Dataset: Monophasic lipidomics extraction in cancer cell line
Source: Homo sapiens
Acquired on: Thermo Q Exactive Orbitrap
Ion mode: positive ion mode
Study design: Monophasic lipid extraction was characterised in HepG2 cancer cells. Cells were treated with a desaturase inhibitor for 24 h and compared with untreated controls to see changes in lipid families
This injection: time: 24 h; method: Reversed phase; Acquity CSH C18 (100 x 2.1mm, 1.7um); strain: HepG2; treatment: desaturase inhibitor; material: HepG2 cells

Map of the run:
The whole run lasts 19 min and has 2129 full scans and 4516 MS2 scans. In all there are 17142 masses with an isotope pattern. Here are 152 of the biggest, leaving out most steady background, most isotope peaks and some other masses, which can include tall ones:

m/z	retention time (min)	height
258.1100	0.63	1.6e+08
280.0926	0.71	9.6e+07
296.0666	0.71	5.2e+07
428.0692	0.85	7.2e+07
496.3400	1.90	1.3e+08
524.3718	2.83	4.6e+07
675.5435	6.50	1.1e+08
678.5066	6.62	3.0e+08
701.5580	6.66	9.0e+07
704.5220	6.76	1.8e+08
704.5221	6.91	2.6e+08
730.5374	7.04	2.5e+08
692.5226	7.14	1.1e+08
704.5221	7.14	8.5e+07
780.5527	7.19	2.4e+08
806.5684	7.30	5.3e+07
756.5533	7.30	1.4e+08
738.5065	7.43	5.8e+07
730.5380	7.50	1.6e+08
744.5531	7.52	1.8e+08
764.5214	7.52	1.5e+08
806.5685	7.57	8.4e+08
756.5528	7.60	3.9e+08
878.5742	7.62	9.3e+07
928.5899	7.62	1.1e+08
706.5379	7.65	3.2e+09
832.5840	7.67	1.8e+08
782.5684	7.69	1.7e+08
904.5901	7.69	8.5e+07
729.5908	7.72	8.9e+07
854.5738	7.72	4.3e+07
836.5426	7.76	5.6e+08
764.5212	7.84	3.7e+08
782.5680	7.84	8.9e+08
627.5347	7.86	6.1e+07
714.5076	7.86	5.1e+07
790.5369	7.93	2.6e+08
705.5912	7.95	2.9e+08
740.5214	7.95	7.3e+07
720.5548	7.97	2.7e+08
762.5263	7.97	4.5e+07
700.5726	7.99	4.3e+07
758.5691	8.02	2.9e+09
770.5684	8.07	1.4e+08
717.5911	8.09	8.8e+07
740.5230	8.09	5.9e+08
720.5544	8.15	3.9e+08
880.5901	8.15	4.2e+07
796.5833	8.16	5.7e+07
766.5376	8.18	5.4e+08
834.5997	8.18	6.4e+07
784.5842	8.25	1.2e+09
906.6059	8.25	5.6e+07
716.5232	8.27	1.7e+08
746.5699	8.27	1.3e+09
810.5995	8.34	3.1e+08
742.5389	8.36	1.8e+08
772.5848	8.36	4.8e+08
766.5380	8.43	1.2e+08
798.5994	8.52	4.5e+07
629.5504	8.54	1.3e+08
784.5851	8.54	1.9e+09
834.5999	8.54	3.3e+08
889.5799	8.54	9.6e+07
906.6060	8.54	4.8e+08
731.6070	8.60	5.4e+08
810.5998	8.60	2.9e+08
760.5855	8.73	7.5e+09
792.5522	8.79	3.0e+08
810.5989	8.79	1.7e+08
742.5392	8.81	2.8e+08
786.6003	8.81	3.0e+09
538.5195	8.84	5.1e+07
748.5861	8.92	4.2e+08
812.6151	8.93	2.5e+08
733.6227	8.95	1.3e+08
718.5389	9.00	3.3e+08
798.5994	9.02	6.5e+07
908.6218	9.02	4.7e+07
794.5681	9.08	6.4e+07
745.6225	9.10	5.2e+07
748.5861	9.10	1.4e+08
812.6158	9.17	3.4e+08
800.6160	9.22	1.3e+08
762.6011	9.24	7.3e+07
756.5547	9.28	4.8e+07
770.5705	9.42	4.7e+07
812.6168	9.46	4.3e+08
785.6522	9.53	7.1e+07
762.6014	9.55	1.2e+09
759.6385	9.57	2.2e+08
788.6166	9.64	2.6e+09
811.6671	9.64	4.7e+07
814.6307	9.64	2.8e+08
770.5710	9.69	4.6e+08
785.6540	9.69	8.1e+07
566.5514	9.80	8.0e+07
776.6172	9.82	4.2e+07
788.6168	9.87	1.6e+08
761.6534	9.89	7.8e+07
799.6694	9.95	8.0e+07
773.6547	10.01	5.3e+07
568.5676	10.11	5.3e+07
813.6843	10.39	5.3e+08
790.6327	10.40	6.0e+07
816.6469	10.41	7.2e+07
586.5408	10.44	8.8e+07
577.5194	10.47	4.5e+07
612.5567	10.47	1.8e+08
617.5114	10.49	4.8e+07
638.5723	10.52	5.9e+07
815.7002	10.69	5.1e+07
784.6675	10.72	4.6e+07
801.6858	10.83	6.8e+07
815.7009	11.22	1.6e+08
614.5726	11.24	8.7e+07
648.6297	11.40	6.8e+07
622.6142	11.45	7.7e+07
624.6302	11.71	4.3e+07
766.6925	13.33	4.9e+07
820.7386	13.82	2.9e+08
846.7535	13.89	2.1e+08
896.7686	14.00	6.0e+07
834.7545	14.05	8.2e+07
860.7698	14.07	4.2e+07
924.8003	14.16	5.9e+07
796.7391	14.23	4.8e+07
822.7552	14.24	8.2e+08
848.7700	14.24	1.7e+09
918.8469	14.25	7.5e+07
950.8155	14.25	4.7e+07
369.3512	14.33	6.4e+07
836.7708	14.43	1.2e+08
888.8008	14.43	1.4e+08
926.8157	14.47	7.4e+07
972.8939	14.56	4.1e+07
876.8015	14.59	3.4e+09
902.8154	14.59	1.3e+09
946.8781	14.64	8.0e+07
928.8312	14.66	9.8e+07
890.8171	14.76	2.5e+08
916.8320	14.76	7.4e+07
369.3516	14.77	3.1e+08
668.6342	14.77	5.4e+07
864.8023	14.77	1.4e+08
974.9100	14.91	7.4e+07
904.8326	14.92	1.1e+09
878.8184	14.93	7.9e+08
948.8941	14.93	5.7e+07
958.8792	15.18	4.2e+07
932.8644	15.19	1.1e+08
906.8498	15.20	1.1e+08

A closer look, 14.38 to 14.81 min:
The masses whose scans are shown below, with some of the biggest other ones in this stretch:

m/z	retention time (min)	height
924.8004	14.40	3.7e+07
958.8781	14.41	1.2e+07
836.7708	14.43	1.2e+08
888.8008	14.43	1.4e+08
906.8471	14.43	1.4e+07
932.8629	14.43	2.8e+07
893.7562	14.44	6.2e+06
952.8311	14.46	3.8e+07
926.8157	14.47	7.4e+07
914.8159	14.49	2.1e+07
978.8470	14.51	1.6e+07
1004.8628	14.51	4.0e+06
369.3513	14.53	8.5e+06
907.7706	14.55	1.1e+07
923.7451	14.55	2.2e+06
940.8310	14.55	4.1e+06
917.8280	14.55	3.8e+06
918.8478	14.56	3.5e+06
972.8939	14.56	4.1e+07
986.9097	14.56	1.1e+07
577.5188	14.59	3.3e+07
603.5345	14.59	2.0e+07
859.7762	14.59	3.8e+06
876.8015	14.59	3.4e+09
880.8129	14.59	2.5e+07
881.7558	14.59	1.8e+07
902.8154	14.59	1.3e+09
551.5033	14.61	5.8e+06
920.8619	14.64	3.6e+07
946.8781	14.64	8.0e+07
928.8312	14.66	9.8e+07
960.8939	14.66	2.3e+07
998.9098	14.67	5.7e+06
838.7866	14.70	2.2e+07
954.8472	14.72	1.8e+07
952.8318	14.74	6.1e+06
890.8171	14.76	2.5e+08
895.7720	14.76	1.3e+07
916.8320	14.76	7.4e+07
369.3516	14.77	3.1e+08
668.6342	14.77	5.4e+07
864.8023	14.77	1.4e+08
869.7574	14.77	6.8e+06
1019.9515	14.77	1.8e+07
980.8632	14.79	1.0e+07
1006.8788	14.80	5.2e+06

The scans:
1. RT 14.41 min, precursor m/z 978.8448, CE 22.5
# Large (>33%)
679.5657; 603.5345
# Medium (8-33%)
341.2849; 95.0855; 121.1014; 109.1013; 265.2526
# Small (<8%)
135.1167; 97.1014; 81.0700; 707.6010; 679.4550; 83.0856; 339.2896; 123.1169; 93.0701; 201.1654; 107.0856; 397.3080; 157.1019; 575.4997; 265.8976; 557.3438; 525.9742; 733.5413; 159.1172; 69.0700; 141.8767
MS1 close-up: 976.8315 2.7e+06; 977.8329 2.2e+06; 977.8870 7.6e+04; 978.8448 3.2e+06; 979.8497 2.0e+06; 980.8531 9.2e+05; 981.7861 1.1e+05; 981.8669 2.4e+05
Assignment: triacylglycerol; TG 60:7; C63H108O6; [M+NH4]+. Sum composition; the individual chains are not resolved.
Peak formulas, by exact mass:
- 707.6010 = C47H79O4+
- 679.5657 = C45H75O4+
- 603.5345 = C39H71O4+
- 341.2849 = C24H37O+
- 339.2896 = C21H39O3+
- 265.2526 = C18H33O+
- 135.1167 = C10H15+
- 123.1169 = C9H15+
- 121.1014 = C9H13+
- 109.1013 = C8H13+
- 97.1014 = C7H13+
- 95.0855 = C7H11+
- 93.0701 = C7H9+
- 83.0856 = C6H11+
- 81.0700 = C6H9+

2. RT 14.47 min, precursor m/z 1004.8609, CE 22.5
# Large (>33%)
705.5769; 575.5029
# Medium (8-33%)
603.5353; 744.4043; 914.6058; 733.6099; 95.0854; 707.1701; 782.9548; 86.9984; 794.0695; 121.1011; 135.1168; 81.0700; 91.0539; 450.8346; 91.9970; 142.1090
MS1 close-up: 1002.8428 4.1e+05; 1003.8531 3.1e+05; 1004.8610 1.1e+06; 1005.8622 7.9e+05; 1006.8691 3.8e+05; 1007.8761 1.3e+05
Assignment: [M+NH4]+ of TG 62:8, C65H110O6 (rule-based lipid annotation).
Peak formulas, by exact mass:
- 733.6099 = C49H81O4+
- 603.5353 = C39H71O4+
- 575.5029 = C37H67O4+
- 135.1168 = C10H15+
- 121.1011 = C9H13+
- 95.0854 = C7H11+
- 91.9970 = CH2NO4+
- 91.0539 = C7H7+
- 81.0700 = C6H9+

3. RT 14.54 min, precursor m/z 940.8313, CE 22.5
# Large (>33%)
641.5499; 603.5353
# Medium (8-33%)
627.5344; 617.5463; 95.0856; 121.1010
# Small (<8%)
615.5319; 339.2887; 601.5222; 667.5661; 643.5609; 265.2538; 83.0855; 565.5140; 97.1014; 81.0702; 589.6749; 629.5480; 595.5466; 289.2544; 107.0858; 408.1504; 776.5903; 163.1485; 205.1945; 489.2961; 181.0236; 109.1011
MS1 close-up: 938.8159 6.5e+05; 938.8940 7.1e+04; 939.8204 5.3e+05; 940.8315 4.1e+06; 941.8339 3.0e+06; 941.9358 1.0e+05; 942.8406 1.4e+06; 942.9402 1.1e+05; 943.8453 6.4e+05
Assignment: Lipid: TG 57:5 (C60H106O6, [M+NH4]+).
Peak formulas, by exact mass:
- 667.5661 = C44H75O4+
- 641.5499 = C42H73O4+
- 629.5480 = C41H73O4+
- 627.5344 = C41H71O4+
- 615.5319 = C40H71O4+
- 603.5353 = C39H71O4+
- 601.5222 = C39H69O4+
- 595.5466 = C41H71O2+
- 339.2887 = C21H39O3+
- 265.2538 = C18H33O+
- 121.1010 = C9H13+
- 107.0858 = C8H11+
- 97.1014 = C7H13+
- 95.0856 = C7H11+
- 83.0855 = C6H11+
- 81.0702 = C6H9+

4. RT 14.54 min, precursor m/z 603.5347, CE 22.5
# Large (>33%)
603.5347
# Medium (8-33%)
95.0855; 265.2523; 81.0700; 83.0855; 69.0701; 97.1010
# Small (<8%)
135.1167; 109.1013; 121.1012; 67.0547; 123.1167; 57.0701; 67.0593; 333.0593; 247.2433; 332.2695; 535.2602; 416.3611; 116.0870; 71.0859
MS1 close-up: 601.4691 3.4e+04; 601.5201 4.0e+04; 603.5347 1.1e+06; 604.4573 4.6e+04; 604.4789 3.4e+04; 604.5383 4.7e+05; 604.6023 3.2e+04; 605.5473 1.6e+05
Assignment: Ion formula C39H71O4+; adduct and structure open. (p = 1.00).
Peak formulas, by exact mass:
- 603.5347 = C39H71O4+ (precursor)
- 332.2695 = C22H36O2+•
- 265.2523 = C18H33O+
- 247.2433 = C18H31+
- 135.1167 = C10H15+
- 123.1167 = C9H15+
- 121.1012 = C9H13+
- 109.1013 = C8H13+
- 97.1010 = C7H13+
- 95.0855 = C7H11+
- 83.0855 = C6H11+
- 81.0700 = C6H9+
- 71.0859 = C5H11+
- 69.0701 = C5H9+
- 67.0547 = C5H7+
- 57.0701 = C4H9+

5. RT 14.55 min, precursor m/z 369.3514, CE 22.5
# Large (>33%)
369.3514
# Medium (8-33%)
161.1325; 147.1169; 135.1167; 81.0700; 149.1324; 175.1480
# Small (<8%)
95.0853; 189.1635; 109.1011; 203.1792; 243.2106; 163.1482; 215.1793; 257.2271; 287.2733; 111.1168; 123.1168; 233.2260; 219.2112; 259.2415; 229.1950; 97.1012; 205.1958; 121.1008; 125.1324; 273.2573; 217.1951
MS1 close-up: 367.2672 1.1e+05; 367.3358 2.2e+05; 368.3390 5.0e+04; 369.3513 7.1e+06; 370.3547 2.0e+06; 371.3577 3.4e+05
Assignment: Ion formula C27H45+; adduct and structure open. (p = 1.00).
Peak formulas, by exact mass:
- 369.3514 = C27H45+ (precursor)
- 287.2733 = C21H35+
- 273.2573 = C20H33+
- 259.2415 = C19H31+
- 257.2271 = C19H29+
- 243.2106 = C18H27+
- 233.2260 = C17H29+
- 229.1950 = C17H25+
- 219.2112 = C16H27+
- 217.1951 = C16H25+
- 215.1793 = C16H23+
- 205.1958 = C15H25+
- 203.1792 = C15H23+
- 189.1635 = C14H21+
- 175.1480 = C13H19+
- 163.1482 = C12H19+
- 161.1325 = C12H17+
- 149.1324 = C11H17+
- 147.1169 = C11H15+
- 135.1167 = C10H15+
- 125.1324 = C9H17+
- 123.1168 = C9H15+
- 121.1008 = C9H13+
- 111.1168 = C8H15+
- 109.1011 = C8H13+
- 97.1012 = C7H13+
- 95.0853 = C7H11+
- 81.0700 = C6H9+

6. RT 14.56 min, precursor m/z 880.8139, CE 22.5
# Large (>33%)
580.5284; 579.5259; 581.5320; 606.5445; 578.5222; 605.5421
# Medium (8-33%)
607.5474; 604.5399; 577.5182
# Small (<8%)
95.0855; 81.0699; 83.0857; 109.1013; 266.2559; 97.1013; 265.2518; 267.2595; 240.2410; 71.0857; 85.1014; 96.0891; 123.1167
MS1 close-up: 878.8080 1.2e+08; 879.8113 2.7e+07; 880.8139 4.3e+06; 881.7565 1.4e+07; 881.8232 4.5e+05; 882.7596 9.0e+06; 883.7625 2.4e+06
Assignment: Small ions: 109.1013 C8H13+, 95.0855 C7H11+, 83.0857 C6H11+, 81.0699 C6H9+.

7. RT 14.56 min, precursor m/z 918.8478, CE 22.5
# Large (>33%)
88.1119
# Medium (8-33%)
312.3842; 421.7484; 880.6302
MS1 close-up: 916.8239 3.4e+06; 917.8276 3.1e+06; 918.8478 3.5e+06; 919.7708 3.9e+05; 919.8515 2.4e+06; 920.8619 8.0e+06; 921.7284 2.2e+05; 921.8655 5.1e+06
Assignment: Ion formula C58H112NO6+; adduct and structure open. (p = 0.90)

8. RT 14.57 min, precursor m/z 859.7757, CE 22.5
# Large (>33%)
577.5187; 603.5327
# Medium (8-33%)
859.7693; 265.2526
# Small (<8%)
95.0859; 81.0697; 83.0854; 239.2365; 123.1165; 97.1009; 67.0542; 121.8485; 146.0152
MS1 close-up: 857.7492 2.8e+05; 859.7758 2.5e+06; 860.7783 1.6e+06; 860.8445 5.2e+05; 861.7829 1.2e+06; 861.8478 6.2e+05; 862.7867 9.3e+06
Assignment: Ion C55H103O6+, likely [M+H]+ of C55H102O6; structure open. (p = 0.94).
Peak formulas, by exact mass:
- 859.7693 = C55H103O6+ (precursor)
- 603.5327 = C39H71O4+
- 577.5187 = C37H69O4+
- 265.2526 = C18H33O+
- 239.2365 = C16H31O+
- 123.1165 = C9H15+
- 97.1009 = C7H13+
- 95.0859 = C7H11+
- 83.0854 = C6H11+
- 81.0697 = C6H9+
- 67.0542 = C5H7+

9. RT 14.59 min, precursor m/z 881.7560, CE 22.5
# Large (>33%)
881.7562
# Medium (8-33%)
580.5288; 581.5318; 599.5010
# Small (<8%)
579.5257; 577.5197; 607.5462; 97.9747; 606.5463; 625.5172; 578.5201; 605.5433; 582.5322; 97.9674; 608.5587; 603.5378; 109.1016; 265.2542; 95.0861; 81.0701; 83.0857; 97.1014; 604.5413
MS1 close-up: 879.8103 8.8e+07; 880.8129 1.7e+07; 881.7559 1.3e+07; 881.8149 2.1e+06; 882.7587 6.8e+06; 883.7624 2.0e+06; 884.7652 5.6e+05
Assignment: Elutes with scan 8, and the two masses fit one molecule, C55H102O6, as [M+H]+ there and [M+Na]+ here. That would make the ion C55H102NaO6+.

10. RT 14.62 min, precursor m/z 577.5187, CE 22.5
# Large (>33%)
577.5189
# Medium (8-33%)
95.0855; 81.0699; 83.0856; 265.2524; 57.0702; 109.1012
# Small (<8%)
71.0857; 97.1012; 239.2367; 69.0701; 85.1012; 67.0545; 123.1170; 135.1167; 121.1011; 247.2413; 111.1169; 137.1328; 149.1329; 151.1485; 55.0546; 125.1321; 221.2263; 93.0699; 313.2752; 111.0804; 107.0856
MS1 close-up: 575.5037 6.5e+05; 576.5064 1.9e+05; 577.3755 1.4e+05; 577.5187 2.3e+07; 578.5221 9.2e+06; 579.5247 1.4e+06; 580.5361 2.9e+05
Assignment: Ion formula C37H69O4+; adduct and structure open. (p = 1.00). Class: Glycerolipids.
Peak formulas, by exact mass:
- 577.5189 = C37H69O4+ (precursor)
- 313.2752 = C19H37O3+
- 265.2524 = C18H33O+
- 247.2413 = C18H31+
- 239.2367 = C16H31O+
- 221.2263 = C16H29+
- 151.1485 = C11H19+
- 149.1329 = C11H17+
- 137.1328 = C10H17+
- 135.1167 = C10H15+
- 125.1321 = C9H17+
- 123.1170 = C9H15+
- 121.1011 = C9H13+
- 111.1169 = C8H15+
- 109.1012 = C8H13+
- 97.1012 = C7H13+
- 95.0855 = C7H11+
- 93.0699 = C7H9+
- 85.1012 = C6H13+
- 83.0856 = C6H11+
- 81.0699 = C6H9+
- 71.0857 = C5H11+
- 69.0701 = C5H9+
- 67.0545 = C5H7+
- 57.0702 = C4H9+
- 55.0546 = C4H7+

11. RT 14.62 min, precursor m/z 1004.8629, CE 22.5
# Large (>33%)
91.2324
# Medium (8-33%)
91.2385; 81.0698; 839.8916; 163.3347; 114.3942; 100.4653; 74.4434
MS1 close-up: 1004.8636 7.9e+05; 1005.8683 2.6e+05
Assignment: Best ion formula, uncertain: C65H114NO6+. A better scan would help confirm this. Much of the strong signal is not assigned to this ion.

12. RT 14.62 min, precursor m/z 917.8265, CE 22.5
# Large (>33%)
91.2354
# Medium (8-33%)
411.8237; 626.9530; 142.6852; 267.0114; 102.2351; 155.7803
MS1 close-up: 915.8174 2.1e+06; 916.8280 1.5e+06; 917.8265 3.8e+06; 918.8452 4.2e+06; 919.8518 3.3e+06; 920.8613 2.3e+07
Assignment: Ion formula C57H109N2O6+; adduct and structure open. This ion alone may not settle the call. Much of the strong signal is not assigned to this ion.

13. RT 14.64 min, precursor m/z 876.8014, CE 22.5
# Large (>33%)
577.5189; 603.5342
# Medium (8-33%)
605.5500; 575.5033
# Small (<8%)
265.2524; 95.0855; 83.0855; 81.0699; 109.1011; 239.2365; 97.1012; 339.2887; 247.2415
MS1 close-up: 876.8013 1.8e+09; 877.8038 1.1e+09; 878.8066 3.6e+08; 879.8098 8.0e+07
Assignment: Comes out with scan 8, and the two masses fit one molecule, C55H102O6, as [M+H]+ there and [M+NH4]+ here. [M+NH4]+ of TG 52:2, C55H102O6 (rule-based lipid annotation).
Peak formulas, by exact mass:
- 605.5500 = C39H73O4+
- 603.5342 = C39H71O4+
- 577.5189 = C37H69O4+
- 575.5033 = C37H67O4+
- 265.2524 = C18H33O+
- 95.0855 = C7H11+

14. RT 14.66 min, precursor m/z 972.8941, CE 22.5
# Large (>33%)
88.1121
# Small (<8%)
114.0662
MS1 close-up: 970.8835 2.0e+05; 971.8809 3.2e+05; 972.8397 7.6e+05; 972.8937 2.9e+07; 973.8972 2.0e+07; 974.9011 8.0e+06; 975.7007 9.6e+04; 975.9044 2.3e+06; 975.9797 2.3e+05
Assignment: Best ion formula, uncertain: C62H118NO6+. A better scan would help confirm this. (p = 0.79)

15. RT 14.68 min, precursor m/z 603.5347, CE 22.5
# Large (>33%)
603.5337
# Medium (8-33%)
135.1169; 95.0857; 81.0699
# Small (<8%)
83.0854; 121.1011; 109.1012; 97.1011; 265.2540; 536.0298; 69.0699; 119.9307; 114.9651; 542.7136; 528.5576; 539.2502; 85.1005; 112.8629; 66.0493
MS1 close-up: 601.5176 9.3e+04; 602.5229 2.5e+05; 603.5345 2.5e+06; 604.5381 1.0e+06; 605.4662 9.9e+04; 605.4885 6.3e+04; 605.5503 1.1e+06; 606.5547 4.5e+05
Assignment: Appears at about the same time as scan 13, which has this ion among its fragments, so it may be a piece broken off in the ion source. From this scan alone: Ion formula C39H71O4+; adduct and structure open. (p = 0.94).
Peak formulas, by exact mass:
- 603.5337 = C39H71O4+ (precursor)
- 265.2540 = C18H33O+
- 135.1169 = C10H15+
- 121.1011 = C9H13+
- 109.1012 = C8H13+
- 97.1011 = C7H13+
- 95.0857 = C7H11+
- 85.1005 = C6H13+
- 83.0854 = C6H11+
- 81.0699 = C6H9+
- 69.0699 = C5H9+

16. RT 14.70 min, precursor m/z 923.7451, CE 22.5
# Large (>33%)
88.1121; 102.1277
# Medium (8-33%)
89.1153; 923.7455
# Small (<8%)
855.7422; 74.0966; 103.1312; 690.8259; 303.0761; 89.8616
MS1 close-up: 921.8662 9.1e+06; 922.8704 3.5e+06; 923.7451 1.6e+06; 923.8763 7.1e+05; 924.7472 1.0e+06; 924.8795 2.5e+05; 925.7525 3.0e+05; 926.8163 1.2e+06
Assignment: Ion formula C57H104KO6+; adduct and structure open. This ion alone may not settle the call. Much of the strong signal is not assigned to this ion.

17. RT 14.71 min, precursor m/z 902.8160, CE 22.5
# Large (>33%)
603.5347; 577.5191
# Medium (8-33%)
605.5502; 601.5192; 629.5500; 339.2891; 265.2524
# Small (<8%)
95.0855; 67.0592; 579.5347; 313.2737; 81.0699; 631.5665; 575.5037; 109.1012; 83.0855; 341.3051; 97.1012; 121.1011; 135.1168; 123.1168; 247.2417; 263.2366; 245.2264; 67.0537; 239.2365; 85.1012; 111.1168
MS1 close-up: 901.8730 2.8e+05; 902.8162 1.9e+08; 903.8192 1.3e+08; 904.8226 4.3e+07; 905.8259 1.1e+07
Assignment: Elutes with scan 16, and the two masses fit one molecule, C57H104O6, as [M+K]+ there and [M+NH4]+ here. Level 3: TG 54:3 | C57H104O6 | [M+NH4]+.
Peak formulas, by exact mass:
- 631.5665 = C41H75O4+
- 629.5500 = C41H73O4+
- 605.5502 = C39H73O4+
- 603.5347 = C39H71O4+
- 601.5192 = C39H69O4+
- 579.5347 = C37H71O4+
- 577.5191 = C37H69O4+
- 575.5037 = C37H67O4+
- 341.3051 = C21H41O3+
- 339.2891 = C21H39O3+
- 313.2737 = C19H37O3+
- 265.2524 = C18H33O+
- 121.1011 = C9H13+
- 109.1012 = C8H13+
- 97.1012 = C7H13+
- 95.0855 = C7H11+
- 83.0855 = C6H11+
- 81.0699 = C6H9+

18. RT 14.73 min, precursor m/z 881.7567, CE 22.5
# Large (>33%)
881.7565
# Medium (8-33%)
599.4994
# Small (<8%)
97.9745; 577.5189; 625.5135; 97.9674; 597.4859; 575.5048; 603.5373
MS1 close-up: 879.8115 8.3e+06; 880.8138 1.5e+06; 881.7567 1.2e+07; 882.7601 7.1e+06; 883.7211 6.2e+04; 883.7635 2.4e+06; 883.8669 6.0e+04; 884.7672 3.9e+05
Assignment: Comes out with scan 13, and together they fit one molecule, C55H102O6, as [M+NH4]+ there and [M+Na]+ here. The ion is then C55H102NaO6+.
Peak formulas, by exact mass:
- 881.7565 = C55H102NaO6+ (precursor)
- 625.5135 = C39H70NaO4+
- 603.5373 = C39H71O4+
- 599.4994 = C37H68NaO4+
- 597.4859 = C37H66NaO4+
- 575.5048 = C37H67O4+

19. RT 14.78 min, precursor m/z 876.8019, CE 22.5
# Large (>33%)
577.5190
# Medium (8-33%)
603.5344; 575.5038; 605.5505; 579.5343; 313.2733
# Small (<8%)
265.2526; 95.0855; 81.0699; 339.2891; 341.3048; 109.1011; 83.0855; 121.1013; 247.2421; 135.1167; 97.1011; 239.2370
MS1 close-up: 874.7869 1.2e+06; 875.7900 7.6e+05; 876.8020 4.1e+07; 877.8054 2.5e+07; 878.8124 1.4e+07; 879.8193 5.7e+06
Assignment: This mass peaks at the same time as that of scan 8, and the two masses fit one molecule, C55H102O6, as [M+H]+ there and [M+NH4]+ here. Lipid: TG 52:2 (C55H102O6, [M+NH4]+).
Peak formulas, by exact mass:
- 605.5505 = C39H73O4+
- 603.5344 = C39H71O4+
- 579.5343 = C37H71O4+
- 577.5190 = C37H69O4+
- 575.5038 = C37H67O4+
- 341.3048 = C21H41O3+
- 339.2891 = C21H39O3+
- 313.2733 = C19H37O3+
- 265.2526 = C18H33O+
- 109.1011 = C8H13+
- 95.0855 = C7H11+
- 81.0699 = C6H9+

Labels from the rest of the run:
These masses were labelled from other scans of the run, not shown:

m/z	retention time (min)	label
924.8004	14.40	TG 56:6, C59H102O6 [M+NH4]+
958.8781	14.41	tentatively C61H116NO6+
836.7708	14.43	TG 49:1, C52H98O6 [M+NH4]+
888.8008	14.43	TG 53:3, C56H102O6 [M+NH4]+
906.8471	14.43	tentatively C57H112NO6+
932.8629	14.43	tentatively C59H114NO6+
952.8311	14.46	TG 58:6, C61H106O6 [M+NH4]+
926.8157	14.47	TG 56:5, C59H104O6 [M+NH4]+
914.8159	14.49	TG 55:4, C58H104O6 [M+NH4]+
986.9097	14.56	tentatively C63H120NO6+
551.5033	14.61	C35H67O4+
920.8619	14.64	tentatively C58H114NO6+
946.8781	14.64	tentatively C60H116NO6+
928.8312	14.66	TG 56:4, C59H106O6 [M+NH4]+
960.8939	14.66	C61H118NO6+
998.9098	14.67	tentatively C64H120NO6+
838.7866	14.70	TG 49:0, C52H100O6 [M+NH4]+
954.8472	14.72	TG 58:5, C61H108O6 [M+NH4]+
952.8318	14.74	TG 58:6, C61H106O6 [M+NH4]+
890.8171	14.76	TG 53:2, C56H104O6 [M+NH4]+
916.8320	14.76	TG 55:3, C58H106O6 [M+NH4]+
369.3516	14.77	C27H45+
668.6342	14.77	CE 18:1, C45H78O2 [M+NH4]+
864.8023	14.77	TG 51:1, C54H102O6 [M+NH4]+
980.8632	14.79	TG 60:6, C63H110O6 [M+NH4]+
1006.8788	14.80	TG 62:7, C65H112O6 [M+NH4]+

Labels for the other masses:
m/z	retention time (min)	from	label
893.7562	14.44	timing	probably [M+Na]+ of the molecule that gives 888.8008 (TG 53:3)
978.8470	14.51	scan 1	TG 60:7, C63H108O6 [M+NH4]+
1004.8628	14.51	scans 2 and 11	TG 62:8, C65H110O6 [M+NH4]+
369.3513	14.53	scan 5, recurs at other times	C27H45+ (perhaps background, or a peak's tail)
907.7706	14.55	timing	probably [M+Na]+ of the molecule that gives 923.7451 (C57H104O6)
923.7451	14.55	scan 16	probably C57H104KO6+ (the spectrum may be mixed), which with 907.7706 and 902.8154 fits [M+K]+ of C57H104O6
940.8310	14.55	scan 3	TG 57:5, C60H106O6 [M+NH4]+
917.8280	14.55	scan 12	probably C57H109N2O6+ (the spectrum may be mixed)
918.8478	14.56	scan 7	C58H112NO6+
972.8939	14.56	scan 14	tentatively C62H118NO6+
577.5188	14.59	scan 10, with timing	C37H69O4+, probably an in-source fragment of the molecule that gives 876.8015 (TG 52:2)
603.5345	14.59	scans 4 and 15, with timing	C39H71O4+, probably an in-source fragment of the molecule that gives 876.8015 (TG 52:2)
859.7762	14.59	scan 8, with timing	probably [M+H]+ of the molecule that gives 876.8015 (TG 52:2)
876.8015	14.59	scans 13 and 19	TG 52:2, C55H102O6 [M+NH4]+
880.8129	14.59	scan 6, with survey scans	probably an isotope peak of 876.8015
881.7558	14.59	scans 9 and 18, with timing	probably [M+Na]+ of the molecule that gives 876.8015 (TG 52:2)
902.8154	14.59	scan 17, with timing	probably [M+NH4]+ of the molecule that gives 923.7451 (C57H104O6)
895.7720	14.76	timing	probably [M+Na]+ of the molecule that gives 890.8171 (TG 53:2)
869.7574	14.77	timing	probably [M+Na]+ of the molecule that gives 864.8023 (TG 51:1)
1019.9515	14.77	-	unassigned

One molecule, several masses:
- At 14.43 min, 2 masses probably come from one molecule, TG 53:3 (C56H102O6): 888.8008 [M+NH4]+ and 893.7562 [M+Na]+.
- At 14.55 min, 3 masses probably come from one molecule, C57H104O6: 923.7451 [M+K]+, 907.7706 [M+Na]+ and 902.8154 [M+NH4]+.
- At 14.59 min, 5 masses probably come from one molecule, TG 52:2 (C55H102O6): 876.8015 [M+NH4]+, 859.7762 [M+H]+, 881.7558 [M+Na]+, 577.5188 fragment and 603.5345 fragment.
- At 14.76 min, 2 masses probably come from one molecule, TG 53:2 (C56H104O6): 890.8171 [M+NH4]+ and 895.7720 [M+Na]+.
- At 14.77 min, 2 masses probably come from one molecule, TG 51:1 (C54H102O6): 864.8023 [M+NH4]+ and 869.7574 [M+Na]+.